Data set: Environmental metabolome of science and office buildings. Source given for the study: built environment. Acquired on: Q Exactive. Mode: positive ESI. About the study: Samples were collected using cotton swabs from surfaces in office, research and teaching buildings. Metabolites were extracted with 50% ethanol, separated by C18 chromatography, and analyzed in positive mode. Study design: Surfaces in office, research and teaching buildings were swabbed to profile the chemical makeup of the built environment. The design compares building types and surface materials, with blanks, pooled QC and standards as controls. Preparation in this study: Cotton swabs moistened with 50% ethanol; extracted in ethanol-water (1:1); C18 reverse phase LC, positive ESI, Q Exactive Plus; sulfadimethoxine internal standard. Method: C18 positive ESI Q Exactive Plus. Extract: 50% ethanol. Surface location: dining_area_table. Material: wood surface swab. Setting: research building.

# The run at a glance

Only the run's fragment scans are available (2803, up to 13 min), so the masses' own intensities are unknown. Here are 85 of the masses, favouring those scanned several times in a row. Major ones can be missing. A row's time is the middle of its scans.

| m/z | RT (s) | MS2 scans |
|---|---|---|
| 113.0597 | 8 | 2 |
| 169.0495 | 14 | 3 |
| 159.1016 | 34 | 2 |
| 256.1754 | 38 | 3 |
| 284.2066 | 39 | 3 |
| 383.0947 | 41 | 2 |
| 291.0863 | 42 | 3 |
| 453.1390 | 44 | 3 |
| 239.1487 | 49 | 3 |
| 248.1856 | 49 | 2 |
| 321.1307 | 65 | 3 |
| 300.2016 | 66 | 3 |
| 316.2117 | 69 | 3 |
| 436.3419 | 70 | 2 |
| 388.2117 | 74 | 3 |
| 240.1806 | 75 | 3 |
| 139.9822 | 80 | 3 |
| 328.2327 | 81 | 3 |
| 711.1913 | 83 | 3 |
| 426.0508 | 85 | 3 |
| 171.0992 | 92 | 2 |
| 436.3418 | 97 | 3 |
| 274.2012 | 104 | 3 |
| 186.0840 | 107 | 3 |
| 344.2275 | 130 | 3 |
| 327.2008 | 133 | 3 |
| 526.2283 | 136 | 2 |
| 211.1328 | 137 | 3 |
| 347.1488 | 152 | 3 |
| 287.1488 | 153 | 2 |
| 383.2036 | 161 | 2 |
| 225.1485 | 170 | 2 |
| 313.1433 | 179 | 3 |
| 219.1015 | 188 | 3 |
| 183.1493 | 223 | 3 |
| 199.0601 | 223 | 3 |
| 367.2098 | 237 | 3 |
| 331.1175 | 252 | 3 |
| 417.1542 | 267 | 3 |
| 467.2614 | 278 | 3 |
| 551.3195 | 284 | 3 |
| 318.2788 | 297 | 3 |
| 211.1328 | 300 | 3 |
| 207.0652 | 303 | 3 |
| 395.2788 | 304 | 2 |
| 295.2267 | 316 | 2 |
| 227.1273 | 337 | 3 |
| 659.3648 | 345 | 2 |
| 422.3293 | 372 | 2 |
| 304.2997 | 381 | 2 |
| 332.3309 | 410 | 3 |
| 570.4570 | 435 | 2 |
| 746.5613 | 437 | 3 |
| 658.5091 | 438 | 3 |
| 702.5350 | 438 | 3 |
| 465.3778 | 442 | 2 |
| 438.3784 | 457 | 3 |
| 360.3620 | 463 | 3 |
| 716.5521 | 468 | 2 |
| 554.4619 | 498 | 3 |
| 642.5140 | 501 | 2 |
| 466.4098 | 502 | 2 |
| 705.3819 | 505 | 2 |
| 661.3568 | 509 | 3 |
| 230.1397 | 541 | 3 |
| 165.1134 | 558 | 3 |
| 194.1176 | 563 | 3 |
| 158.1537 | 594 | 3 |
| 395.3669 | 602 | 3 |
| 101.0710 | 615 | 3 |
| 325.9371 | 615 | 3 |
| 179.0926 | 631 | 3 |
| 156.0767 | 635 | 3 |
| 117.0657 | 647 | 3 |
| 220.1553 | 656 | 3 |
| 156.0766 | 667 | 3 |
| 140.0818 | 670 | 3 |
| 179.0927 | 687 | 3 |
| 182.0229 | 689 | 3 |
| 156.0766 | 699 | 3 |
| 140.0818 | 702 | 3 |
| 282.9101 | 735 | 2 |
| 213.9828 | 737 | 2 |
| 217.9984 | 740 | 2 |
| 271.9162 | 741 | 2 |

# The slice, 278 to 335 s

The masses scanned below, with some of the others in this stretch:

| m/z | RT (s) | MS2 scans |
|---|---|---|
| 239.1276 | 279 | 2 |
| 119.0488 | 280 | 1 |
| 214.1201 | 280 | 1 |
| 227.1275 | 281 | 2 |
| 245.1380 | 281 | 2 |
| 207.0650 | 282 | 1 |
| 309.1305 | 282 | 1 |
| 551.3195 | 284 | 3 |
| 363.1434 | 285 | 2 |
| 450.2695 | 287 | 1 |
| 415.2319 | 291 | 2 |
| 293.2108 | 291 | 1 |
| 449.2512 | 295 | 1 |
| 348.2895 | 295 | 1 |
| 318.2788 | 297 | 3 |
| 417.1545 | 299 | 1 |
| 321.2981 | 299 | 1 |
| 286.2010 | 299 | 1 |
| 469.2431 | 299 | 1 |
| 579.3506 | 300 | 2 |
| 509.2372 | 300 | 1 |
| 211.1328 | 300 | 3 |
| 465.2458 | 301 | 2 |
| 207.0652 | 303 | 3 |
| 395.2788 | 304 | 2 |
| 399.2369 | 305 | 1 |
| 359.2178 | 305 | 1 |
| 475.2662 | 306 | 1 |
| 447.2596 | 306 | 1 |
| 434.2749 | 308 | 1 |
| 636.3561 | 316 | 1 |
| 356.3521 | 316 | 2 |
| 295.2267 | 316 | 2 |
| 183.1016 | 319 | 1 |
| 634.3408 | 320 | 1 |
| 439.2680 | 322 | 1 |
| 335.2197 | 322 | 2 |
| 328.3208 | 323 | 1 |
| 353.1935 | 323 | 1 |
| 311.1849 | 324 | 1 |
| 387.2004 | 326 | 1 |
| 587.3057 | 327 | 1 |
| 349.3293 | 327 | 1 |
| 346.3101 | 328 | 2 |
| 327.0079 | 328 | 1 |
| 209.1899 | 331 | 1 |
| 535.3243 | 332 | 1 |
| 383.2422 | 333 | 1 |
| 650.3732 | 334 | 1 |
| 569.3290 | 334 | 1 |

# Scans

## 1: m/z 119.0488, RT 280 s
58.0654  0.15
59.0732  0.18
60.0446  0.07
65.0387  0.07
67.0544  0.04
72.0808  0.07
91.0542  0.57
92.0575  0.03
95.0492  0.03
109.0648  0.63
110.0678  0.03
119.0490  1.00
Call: Ion formula C8H7O+; adduct and structure open.

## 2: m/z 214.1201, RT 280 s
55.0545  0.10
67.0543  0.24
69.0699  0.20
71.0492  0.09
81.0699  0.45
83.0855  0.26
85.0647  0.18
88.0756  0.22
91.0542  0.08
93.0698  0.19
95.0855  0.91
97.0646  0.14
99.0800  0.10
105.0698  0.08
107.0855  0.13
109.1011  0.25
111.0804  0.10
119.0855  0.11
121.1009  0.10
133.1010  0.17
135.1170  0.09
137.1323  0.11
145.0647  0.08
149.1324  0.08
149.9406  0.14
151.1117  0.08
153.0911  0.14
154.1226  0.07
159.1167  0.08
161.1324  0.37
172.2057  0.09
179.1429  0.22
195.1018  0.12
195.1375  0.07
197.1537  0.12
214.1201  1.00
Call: C12H17NNaO+; most likely C12H17NO as [M+Na]+. No structure assigned. This ion alone may not settle the call. Estimated probability 0.91.
Fragment ions: 55.0545 C4H7+ | 67.0543 C5H7+ | 69.0699 C5H9+ | 71.0492 C4H7O+ | 81.0699 C6H9+ | 83.0855 C6H11+ | 85.0647 C5H9O+ | 88.0756 C4H10NO+ | 91.0542 C7H7+ | 93.0698 C7H9+ | 95.0855 C7H11+ | 97.0646 C6H9O+ | 99.0800 C6H11O+ | 105.0698 C8H9+ | 107.0855 C8H11+ | 109.1011 C8H13+ | 111.0804 C7H11O+ | 119.0855 C9H11+ (loss of C3H6NNaO) | 121.1009 C9H13+ (loss of C3H4NNaO) | 133.1010 C10H13+ (loss of C2H4NNaO) | 135.1170 C10H15+ (loss of C2H2NNaO) | 137.1323 C10H17+ (loss of C2NNaO) | 145.0647 C10H9O+ | 149.1324 C11H17+ (loss of CNNaO) | 151.1117 C10H15O+ (loss of C2H2NNa) | 154.1226 C9H16NO+ (loss of C3HNa) | 159.1167 C12H15+ (loss of H2NNaO) | 161.1324 C12H17+ (loss of NNaO) | 214.1201 C12H17NNaO+ (precursor)

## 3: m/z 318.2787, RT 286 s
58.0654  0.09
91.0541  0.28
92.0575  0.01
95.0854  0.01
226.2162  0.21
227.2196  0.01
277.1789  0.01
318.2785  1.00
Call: Ion formula C21H36NO+; adduct and structure open. Estimated probability 1.00. Class: Benzene and substituted derivatives.
Fragment ions: 58.0654 C3H8N+ | 91.0541 C7H7+ | 226.2162 C14H28NO+ (loss of C7H8) | 318.2785 C21H36NO+ (precursor)

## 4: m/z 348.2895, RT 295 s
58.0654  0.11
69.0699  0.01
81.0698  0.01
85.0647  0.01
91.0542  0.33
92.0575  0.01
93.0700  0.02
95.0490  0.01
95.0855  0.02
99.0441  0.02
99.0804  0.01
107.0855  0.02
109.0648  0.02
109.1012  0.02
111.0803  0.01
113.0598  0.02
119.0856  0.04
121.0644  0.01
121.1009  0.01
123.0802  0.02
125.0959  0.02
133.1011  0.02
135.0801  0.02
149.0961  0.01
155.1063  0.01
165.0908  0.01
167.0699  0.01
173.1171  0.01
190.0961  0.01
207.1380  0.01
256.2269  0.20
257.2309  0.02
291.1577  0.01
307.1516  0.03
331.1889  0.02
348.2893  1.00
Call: C22H38NO2+; most likely C22H38NO2 as [M]+. No structure assigned. Estimated probability 0.94.
Fragment ions: 58.0654 C3H8N+ | 91.0542 C7H7+ | 93.0700 C7H9+ | 95.0490 C6H7O+ | 95.0855 C7H11+ | 99.0441 C5H7O2+ | 99.0804 C6H11O+ | 107.0855 C8H11+ | 109.0648 C7H9O+ | 109.1012 C8H13+ | 113.0598 C6H9O2+ | 119.0856 C9H11+ | 123.0802 C8H11O+ | 125.0959 C8H13O+ | 133.1011 C10H13+ | 135.0801 C9H11O+ | 149.0961 C10H13O+ | 256.2269 C15H30NO2+ (loss of C7H8) | 348.2893 C22H38NO2+ (precursor)
Ranked candidates for C22H38NO2 [M]+: C[N+](C)(CCCCCCCCCCCCC(=O)O)Cc1ccccc1 (in silico): 0.19 | not listed: 0.81

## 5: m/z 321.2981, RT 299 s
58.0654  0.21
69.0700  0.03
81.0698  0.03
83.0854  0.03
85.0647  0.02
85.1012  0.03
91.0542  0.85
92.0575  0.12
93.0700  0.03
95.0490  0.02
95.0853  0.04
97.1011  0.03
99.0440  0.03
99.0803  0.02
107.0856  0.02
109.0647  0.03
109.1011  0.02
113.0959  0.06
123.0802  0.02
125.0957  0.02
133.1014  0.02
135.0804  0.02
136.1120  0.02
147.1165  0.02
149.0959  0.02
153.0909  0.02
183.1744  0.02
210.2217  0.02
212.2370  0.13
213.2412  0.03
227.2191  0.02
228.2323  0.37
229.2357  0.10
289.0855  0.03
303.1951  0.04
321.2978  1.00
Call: Tentative composition C21H38NO+. The selected precursor is its M+1 isotope peak. Estimated probability 0.88.

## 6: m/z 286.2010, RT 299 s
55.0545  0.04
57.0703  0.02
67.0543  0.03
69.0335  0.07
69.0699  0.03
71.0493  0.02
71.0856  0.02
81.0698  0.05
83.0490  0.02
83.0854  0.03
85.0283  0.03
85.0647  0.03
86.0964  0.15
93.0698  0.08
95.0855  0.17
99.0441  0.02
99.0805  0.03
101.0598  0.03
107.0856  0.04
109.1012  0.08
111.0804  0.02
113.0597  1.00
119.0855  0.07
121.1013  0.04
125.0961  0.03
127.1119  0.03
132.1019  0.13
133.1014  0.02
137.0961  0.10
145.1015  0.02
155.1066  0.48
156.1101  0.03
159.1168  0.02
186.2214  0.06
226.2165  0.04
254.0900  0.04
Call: Ion formula C15H28NO4+; adduct and structure open. Estimated probability 0.99. Class: Carboxylic acids and derivatives.
Fragment ions: 69.0335 C4H5O+ | 81.0698 C6H9+ | 86.0964 C5H12N+ | 93.0698 C7H9+ | 95.0855 C7H11+ | 107.0856 C8H11+ | 109.1012 C8H13+ | 113.0597 C6H9O2+ | 119.0855 C9H11+ | 132.1019 C6H14NO2+ | 137.0961 C9H13O+ | 155.1066 C9H15O2+ | 186.2214 C12H28N+ (loss of C3O4)

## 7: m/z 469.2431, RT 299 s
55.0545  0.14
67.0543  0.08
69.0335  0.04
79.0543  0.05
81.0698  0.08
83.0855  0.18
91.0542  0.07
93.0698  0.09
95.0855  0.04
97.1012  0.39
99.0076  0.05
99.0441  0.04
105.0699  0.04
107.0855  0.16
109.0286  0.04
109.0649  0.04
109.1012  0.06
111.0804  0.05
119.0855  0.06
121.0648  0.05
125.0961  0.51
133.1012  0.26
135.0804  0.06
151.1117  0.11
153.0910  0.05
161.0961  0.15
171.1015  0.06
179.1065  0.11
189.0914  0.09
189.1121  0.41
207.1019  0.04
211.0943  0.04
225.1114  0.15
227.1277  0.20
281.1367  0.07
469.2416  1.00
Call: Tentative composition C24H37O9+. Estimated probability 0.57.
Fragment ions: 55.0545 C4H7+ | 67.0543 C5H7+ | 69.0335 C4H5O+ | 79.0543 C6H7+ | 81.0698 C6H9+ | 83.0855 C6H11+ | 91.0542 C7H7+ | 93.0698 C7H9+ | 95.0855 C7H11+ | 97.1012 C7H13+ | 99.0076 C4H3O3+ | 99.0441 C5H7O2+ | 105.0699 C8H9+ | 107.0855 C8H11+ | 109.0286 C6H5O2+ | 109.0649 C7H9O+ | 109.1012 C8H13+ | 111.0804 C7H11O+ | 119.0855 C9H11+ | 121.0648 C8H9O+ | 125.0961 C8H13O+ | 133.1012 C10H13+ | 135.0804 C9H11O+ | 151.1117 C10H15O+ | 153.0910 C9H13O2+ | 161.0961 C11H13O+ | 171.1015 C9H15O3+ | 179.1065 C11H15O2+ | 189.0914 C12H13O2+ | 189.1121 C9H17O4+ | 207.1019 C12H15O3+ | 225.1114 C12H17O4+ | 227.1277 C12H19O4+ | 469.2416 C24H37O9+ (precursor)

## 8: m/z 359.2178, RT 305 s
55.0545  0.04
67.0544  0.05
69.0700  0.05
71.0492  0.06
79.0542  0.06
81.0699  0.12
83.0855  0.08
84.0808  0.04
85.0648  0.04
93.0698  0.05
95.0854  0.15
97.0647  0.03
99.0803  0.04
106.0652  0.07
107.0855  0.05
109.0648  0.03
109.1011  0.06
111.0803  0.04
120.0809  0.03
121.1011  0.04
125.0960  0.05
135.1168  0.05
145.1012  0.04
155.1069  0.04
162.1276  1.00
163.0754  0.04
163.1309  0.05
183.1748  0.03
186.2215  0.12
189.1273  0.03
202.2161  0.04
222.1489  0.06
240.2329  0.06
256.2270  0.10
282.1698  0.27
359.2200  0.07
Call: Candidate ion formulas, none certain: C17H31N2O6+ 0.53. If right, neutral C17H30N2O6, [M+H]+. If C17H31N2O6+: fragments: 282.1698 C15H24NO4+, 256.2270 C15H30NO2+, 240.2329 C15H30NO+, 222.1489 C13H20NO2+, 202.2161 C12H28NO+, 186.2215 C12H28N+, 163.0754 C10H11O2+, 162.1276 C11H16N+, 145.1012 C11H13+, 135.1168 C10H15+, 125.0960 C8H13O+, 111.0803 C7H11O+, 109.1011 C8H13+, 107.0855 C8H11+, 106.0652 C7H8N+, 95.0854 C7H11+, 93.0698 C7H9+, 84.0808 C5H10N+, 83.0855 C6H11+, 81.0699 C6H9+, 79.0542 C6H7+, 71.0492 C4H7O+, 69.0700 C5H9+, 67.0544 C5H7+.

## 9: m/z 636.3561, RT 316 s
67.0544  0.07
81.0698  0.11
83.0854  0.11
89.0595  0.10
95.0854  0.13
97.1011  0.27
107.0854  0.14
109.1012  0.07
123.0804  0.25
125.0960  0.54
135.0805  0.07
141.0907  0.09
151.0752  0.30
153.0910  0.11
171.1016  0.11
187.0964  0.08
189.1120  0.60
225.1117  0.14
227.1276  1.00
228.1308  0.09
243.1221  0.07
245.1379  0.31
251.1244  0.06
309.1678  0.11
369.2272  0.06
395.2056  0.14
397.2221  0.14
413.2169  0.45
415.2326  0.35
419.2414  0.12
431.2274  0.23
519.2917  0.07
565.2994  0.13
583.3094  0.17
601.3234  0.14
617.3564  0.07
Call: C30H54NO13+; most likely C30H50O13 as [M+NH4]+. No structure assigned. Estimated probability 0.93.
Fragment ions: 67.0544 C5H7+ | 81.0698 C6H9+ | 83.0854 C6H11+ | 89.0595 C4H9O2+ | 95.0854 C7H11+ | 97.1011 C7H13+ | 107.0854 C8H11+ | 109.1012 C8H13+ | 123.0804 C8H11O+ | 125.0960 C8H13O+ | 135.0805 C9H11O+ | 141.0907 C8H13O2+ | 151.0752 C9H11O2+ | 153.0910 C9H13O2+ | 171.1016 C9H15O3+ | 187.0964 C9H15O4+ | 189.1120 C9H17O4+ | 225.1117 C12H17O4+ | 227.1276 C12H19O4+ | 243.1221 C12H19O5+ | 245.1379 C12H21O5+ | 369.2272 C20H33O6+ | 397.2221 C21H33O7+ | 413.2169 C21H33O8+ | 415.2326 C21H35O8+ | 431.2274 C21H35O9+ | 565.2994 C30H45O10+ | 583.3094 C30H47O11+ (loss of 2 H2O + NH3) | 601.3234 C30H49O12+ (loss of H2O + NH3)

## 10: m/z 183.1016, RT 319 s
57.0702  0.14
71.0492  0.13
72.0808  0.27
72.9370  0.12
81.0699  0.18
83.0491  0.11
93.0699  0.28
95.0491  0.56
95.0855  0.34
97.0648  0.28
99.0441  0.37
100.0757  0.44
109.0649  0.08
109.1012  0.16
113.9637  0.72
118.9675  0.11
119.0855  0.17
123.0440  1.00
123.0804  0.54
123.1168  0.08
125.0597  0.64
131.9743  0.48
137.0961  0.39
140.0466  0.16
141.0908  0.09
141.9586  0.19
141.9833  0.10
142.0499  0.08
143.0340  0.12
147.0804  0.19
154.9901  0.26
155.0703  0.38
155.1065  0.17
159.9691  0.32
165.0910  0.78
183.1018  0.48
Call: C10H15O3+; most likely C10H14O3 as [M+H]+. No structure assigned. Estimated probability 0.79.
Fragment ions: 57.0702 C4H9+ | 71.0492 C4H7O+ | 81.0699 C6H9+ | 83.0491 C5H7O+ | 93.0699 C7H9+ (loss of C3H6O3) | 95.0491 C6H7O+ (loss of C4H8O2) | 95.0855 C7H11+ (loss of C3H4O3) | 97.0648 C6H9O+ (loss of C4H6O2) | 99.0441 C5H7O2+ (loss of C5H8O) | 109.0649 C7H9O+ (loss of C3H6O2) | 109.1012 C8H13+ (loss of C2H2O3) | 119.0855 C9H11+ (loss of CH2O2 + H2O) | 123.0440 C7H7O2+ (loss of C3H8O) | 123.0804 C8H11O+ (loss of C2H4O2) | 125.0597 C7H9O2+ (loss of C3H6O) | 137.0961 C9H13O+ (loss of CH2O2) | 140.0466 C7H8O3+• | 141.0908 C8H13O2+ (loss of C2H2O) | 147.0804 C10H11O+ (loss of 2 H2O) | 155.0703 C8H11O3+ (loss of C2H4) | 155.1065 C9H15O2+ (loss of CO) | 165.0910 C10H13O2+ (loss of H2O) | 183.1018 C10H15O3+ (precursor)

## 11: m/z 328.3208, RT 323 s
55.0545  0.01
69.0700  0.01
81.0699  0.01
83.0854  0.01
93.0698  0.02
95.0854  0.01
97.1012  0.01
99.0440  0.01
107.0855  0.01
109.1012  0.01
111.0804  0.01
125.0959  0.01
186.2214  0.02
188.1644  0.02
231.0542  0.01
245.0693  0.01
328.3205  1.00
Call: C20H42NO2+; most likely C20H42NO2 as [M]+. No structure assigned. Estimated probability 0.74. Class: Fatty Acyls.
Fragment ions: 55.0545 C4H7+ | 69.0700 C5H9+ | 81.0699 C6H9+ | 83.0854 C6H11+ | 93.0698 C7H9+ | 95.0854 C7H11+ | 97.1012 C7H13+ | 99.0440 C5H7O2+ | 107.0855 C8H11+ | 109.1012 C8H13+ | 111.0804 C7H11O+ | 125.0959 C8H13O+ | 186.2214 C12H28N+ | 188.1644 C10H22NO2+ | 328.3205 C20H42NO2+ (precursor)

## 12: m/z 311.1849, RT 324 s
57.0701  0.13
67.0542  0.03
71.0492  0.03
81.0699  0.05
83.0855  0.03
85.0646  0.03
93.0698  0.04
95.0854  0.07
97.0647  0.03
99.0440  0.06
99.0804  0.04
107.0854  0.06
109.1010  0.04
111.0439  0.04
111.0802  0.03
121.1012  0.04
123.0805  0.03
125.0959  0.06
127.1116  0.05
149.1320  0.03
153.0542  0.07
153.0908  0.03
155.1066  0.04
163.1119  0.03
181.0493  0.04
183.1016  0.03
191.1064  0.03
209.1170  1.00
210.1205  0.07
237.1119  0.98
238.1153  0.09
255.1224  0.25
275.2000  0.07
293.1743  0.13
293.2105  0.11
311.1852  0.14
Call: Ion formula C17H27O5+; adduct and structure open. Estimated probability 0.99.
Fragment ions: 57.0701 C4H9+ | 81.0699 C6H9+ | 93.0698 C7H9+ | 95.0854 C7H11+ | 99.0440 C5H7O2+ | 107.0854 C8H11+ | 109.1010 C8H13+ | 125.0959 C8H13O+ | 127.1116 C8H15O+ | 153.0542 C8H9O3+ | 155.1066 C9H15O2+ | 209.1170 C12H17O3+ | 237.1119 C13H17O4+ (loss of C4H10O) | 255.1224 C13H19O5+ (loss of C4H8) | 293.1743 C17H25O4+ (loss of H2O) | 311.1852 C17H27O5+ (precursor)

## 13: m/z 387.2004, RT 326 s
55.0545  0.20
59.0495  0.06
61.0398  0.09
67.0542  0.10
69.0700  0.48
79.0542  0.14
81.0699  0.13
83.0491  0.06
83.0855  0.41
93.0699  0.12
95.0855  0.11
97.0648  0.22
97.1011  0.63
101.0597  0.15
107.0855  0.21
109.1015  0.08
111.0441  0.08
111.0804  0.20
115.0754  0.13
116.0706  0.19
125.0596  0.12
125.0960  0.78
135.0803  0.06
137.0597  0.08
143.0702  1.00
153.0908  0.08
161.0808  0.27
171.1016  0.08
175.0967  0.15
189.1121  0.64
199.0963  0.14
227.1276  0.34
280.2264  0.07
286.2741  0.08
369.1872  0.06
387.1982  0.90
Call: Small ions: 171.1016 C9H15O3+, 161.0808 C7H13O4+, 153.0908 C9H13O2+, 143.0702 C7H11O3+, 137.0597 C8H9O2+, 135.0803 C9H11O+, 125.0960 C8H13O+, 125.0596 C7H9O2+, 116.0706 C5H10NO2+, 115.0754 C6H11O2+, 111.0804 C7H11O+, 111.0441 C6H7O2+, 109.1015 C8H13+, 107.0855 C8H11+, 101.0597 C5H9O2+, 97.1011 C7H13+, 97.0648 C6H9O+, 95.0855 C7H11+, 93.0699 C7H9+, 83.0855 C6H11+, 83.0491 C5H7O+, 81.0699 C6H9+, 79.0542 C6H7+, 69.0700 C5H9+, 67.0542 C5H7+, 59.0495 C3H7O+, 55.0545 C4H7+.

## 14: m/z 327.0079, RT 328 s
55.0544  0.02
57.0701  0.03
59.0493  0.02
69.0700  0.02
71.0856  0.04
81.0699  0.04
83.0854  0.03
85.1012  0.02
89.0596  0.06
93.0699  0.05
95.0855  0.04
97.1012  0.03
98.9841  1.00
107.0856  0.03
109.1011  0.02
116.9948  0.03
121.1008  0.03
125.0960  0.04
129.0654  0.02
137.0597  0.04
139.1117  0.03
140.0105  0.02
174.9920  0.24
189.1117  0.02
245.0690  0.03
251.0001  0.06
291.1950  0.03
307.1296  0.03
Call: Ion formula C9H19Cl3O4P+; adduct and structure open. Estimated probability 0.98. Class: Organic phosphoric acids and derivatives.
Fragment ions: 93.0699 C7H9+ | 125.0960 C8H13O+
Ranked candidates for C9H18Cl3O4P [M+H]+: Tris(1-chloro-2-propyl)phosphate, CC(CCl)OP(=O)(OC(C)CCl)OC(C)CCl: 0.28 | bis(1-chloropropan-2-yl) 2-chloropropyl phosphate, CC(Cl)COP(=O)(OC(C)CCl)OC(C)CCl: 0.05 | Tris(2-chloropropyl) phosphate, CC(Cl)COP(=O)(OCC(C)Cl)OCC(C)Cl: 0.04 | not listed: 0.63

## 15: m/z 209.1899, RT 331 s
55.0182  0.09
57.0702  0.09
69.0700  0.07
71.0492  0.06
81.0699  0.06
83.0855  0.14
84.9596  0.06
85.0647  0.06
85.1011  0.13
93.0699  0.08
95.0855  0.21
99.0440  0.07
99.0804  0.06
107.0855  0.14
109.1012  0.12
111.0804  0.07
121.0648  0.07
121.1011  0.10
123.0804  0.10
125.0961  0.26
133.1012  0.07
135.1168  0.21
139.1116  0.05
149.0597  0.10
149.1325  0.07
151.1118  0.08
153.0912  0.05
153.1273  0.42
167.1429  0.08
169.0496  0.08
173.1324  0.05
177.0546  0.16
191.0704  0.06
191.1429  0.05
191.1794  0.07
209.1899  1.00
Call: Ion formula C14H25O+; adduct and structure open. Estimated probability 1.00.
Fragment ions: 55.0182 C3H3O+ | 57.0702 C4H9+ | 69.0700 C5H9+ | 71.0492 C4H7O+ | 81.0699 C6H9+ | 83.0855 C6H11+ | 85.0647 C5H9O+ | 85.1011 C6H13+ | 93.0699 C7H9+ | 95.0855 C7H11+ | 99.0804 C6H11O+ | 107.0855 C8H11+ | 109.1012 C8H13+ | 111.0804 C7H11O+ (loss of C7H14) | 121.1011 C9H13+ (loss of C5H12O) | 123.0804 C8H11O+ (loss of C6H14) | 125.0961 C8H13O+ (loss of C6H12) | 135.1168 C10H15+ (loss of C4H10O) | 139.1116 C9H15O+ (loss of C5H10) | 149.1325 C11H17+ (loss of C3H8O) | 151.1118 C10H15O+ (loss of C4H10) | 153.1273 C10H17O+ (loss of C4H8) | 167.1429 C11H19O+ (loss of C3H6) | 191.1794 C14H23+ (loss of H2O) | 209.1899 C14H25O+ (precursor)

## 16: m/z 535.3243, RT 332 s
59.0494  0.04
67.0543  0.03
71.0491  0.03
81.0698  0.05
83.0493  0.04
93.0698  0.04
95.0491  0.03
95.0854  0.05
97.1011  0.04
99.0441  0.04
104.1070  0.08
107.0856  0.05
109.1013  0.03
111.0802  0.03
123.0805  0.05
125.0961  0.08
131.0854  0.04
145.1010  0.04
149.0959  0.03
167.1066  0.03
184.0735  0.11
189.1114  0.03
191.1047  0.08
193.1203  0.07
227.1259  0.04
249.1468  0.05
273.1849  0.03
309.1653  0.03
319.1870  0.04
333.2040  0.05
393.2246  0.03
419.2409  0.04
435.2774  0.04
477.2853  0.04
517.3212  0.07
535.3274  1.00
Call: Small ions: 167.1066 C10H15O2+, 149.0959 C10H13O+, 145.1010 C11H13+, 131.0854 C10H11+, 125.0961 C8H13O+, 123.0805 C8H11O+, 111.0802 C7H11O+, 109.1013 C8H13+, 107.0856 C8H11+, 104.1070 C5H14NO+, 99.0441 C5H7O2+, 97.1011 C7H13+, 95.0854 C7H11+, 95.0491 C6H7O+, 93.0698 C7H9+, 83.0493 C5H7O+, 81.0698 C6H9+, 71.0491 C4H7O+, 67.0543 C5H7+, 59.0494 C3H7O+. Commonly read as 104.1070 (choline), though other structures fit.

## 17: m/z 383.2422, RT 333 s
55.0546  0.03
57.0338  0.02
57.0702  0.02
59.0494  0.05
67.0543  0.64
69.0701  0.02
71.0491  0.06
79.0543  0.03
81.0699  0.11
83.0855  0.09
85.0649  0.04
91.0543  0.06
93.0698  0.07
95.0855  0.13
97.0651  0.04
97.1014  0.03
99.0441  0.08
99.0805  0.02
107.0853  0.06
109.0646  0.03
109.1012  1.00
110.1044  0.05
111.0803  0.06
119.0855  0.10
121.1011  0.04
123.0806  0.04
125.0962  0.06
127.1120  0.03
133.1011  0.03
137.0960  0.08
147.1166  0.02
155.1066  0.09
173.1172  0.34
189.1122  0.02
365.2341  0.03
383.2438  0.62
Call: Tentative composition C21H35O6+. This ion alone may not settle the call. Estimated probability 0.76.
Fragment ions: 59.0494 C3H7O+ | 67.0543 C5H7+ | 71.0491 C4H7O+ | 81.0699 C6H9+ | 83.0855 C6H11+ | 91.0543 C7H7+ | 93.0698 C7H9+ | 95.0855 C7H11+ | 99.0441 C5H7O2+ | 107.0853 C8H11+ | 109.1012 C8H13+ | 111.0803 C7H11O+ | 119.0855 C9H11+ | 125.0962 C8H13O+ | 137.0960 C9H13O+ | 155.1066 C9H15O2+ | 173.1172 C9H17O3+ | 383.2438 C21H35O6+ (precursor)

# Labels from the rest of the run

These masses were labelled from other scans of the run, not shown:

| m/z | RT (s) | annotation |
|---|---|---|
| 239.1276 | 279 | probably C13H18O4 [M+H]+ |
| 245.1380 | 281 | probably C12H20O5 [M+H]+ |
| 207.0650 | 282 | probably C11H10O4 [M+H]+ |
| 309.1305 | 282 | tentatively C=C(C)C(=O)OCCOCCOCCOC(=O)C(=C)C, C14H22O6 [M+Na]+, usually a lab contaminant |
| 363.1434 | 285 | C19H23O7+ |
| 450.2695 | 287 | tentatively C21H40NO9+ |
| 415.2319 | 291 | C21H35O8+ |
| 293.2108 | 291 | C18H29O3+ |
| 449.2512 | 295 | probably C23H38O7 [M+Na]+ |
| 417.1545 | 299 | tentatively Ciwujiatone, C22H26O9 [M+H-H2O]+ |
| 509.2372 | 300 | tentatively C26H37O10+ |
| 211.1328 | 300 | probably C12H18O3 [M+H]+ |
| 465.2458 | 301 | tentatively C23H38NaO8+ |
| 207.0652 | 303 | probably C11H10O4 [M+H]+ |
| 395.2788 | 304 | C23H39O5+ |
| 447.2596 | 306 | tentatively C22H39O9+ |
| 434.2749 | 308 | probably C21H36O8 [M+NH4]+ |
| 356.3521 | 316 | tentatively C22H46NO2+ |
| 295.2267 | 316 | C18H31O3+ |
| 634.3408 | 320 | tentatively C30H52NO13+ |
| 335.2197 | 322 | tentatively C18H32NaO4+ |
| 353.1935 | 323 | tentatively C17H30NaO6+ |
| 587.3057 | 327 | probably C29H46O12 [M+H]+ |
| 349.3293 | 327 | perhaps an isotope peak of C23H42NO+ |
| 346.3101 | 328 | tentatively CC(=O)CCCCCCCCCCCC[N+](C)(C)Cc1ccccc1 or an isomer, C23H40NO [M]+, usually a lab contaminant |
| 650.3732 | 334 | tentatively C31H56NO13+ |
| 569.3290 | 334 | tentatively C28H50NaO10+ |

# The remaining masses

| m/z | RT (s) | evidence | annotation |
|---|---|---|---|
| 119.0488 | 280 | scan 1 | probably C8H7O+ |
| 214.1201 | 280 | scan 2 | probably C12H17NO [M+Na]+ |
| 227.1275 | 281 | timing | probably [M+H-H2O]+ of the molecule that gives 245.1380 (C12H20O5) |
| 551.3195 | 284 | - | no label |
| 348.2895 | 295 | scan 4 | probably C22H38NO2 [M]+ |
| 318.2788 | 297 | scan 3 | C21H36NO+ |
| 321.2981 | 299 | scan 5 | perhaps an isotope peak of C21H38NO+ |
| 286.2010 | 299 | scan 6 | C15H28NO4+ |
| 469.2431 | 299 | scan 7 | tentatively C24H37O9+ |
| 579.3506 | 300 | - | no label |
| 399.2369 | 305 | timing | probably [M+H-H2O]+ of the molecule that gives 434.2749 (C21H36O8) |
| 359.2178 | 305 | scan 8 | no label |
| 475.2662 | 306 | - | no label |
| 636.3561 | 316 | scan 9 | probably C30H50O13 [M+NH4]+ |
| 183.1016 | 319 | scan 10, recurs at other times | probably C10H14O3 [M+H]+ (perhaps background, or a peak's tail) |
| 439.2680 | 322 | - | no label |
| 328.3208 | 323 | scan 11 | probably C20H42NO2 [M]+ |
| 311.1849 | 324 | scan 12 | C17H27O5+ |
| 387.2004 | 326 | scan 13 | no label |
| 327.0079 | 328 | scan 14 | C9H19Cl3O4P+ |
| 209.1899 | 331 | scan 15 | C14H25O+ |
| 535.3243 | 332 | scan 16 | no label |
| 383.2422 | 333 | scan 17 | tentatively C21H35O6+ |

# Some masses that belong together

- At 281 s, 2 masses probably come from one molecule, C12H20O5: 245.1380 [M+H]+ and 227.1275 [M+H-H2O]+.
- At 308 s, 2 masses probably come from one molecule, C21H36O8: 434.2749 [M+NH4]+ and 399.2369 [M+H-H2O]+.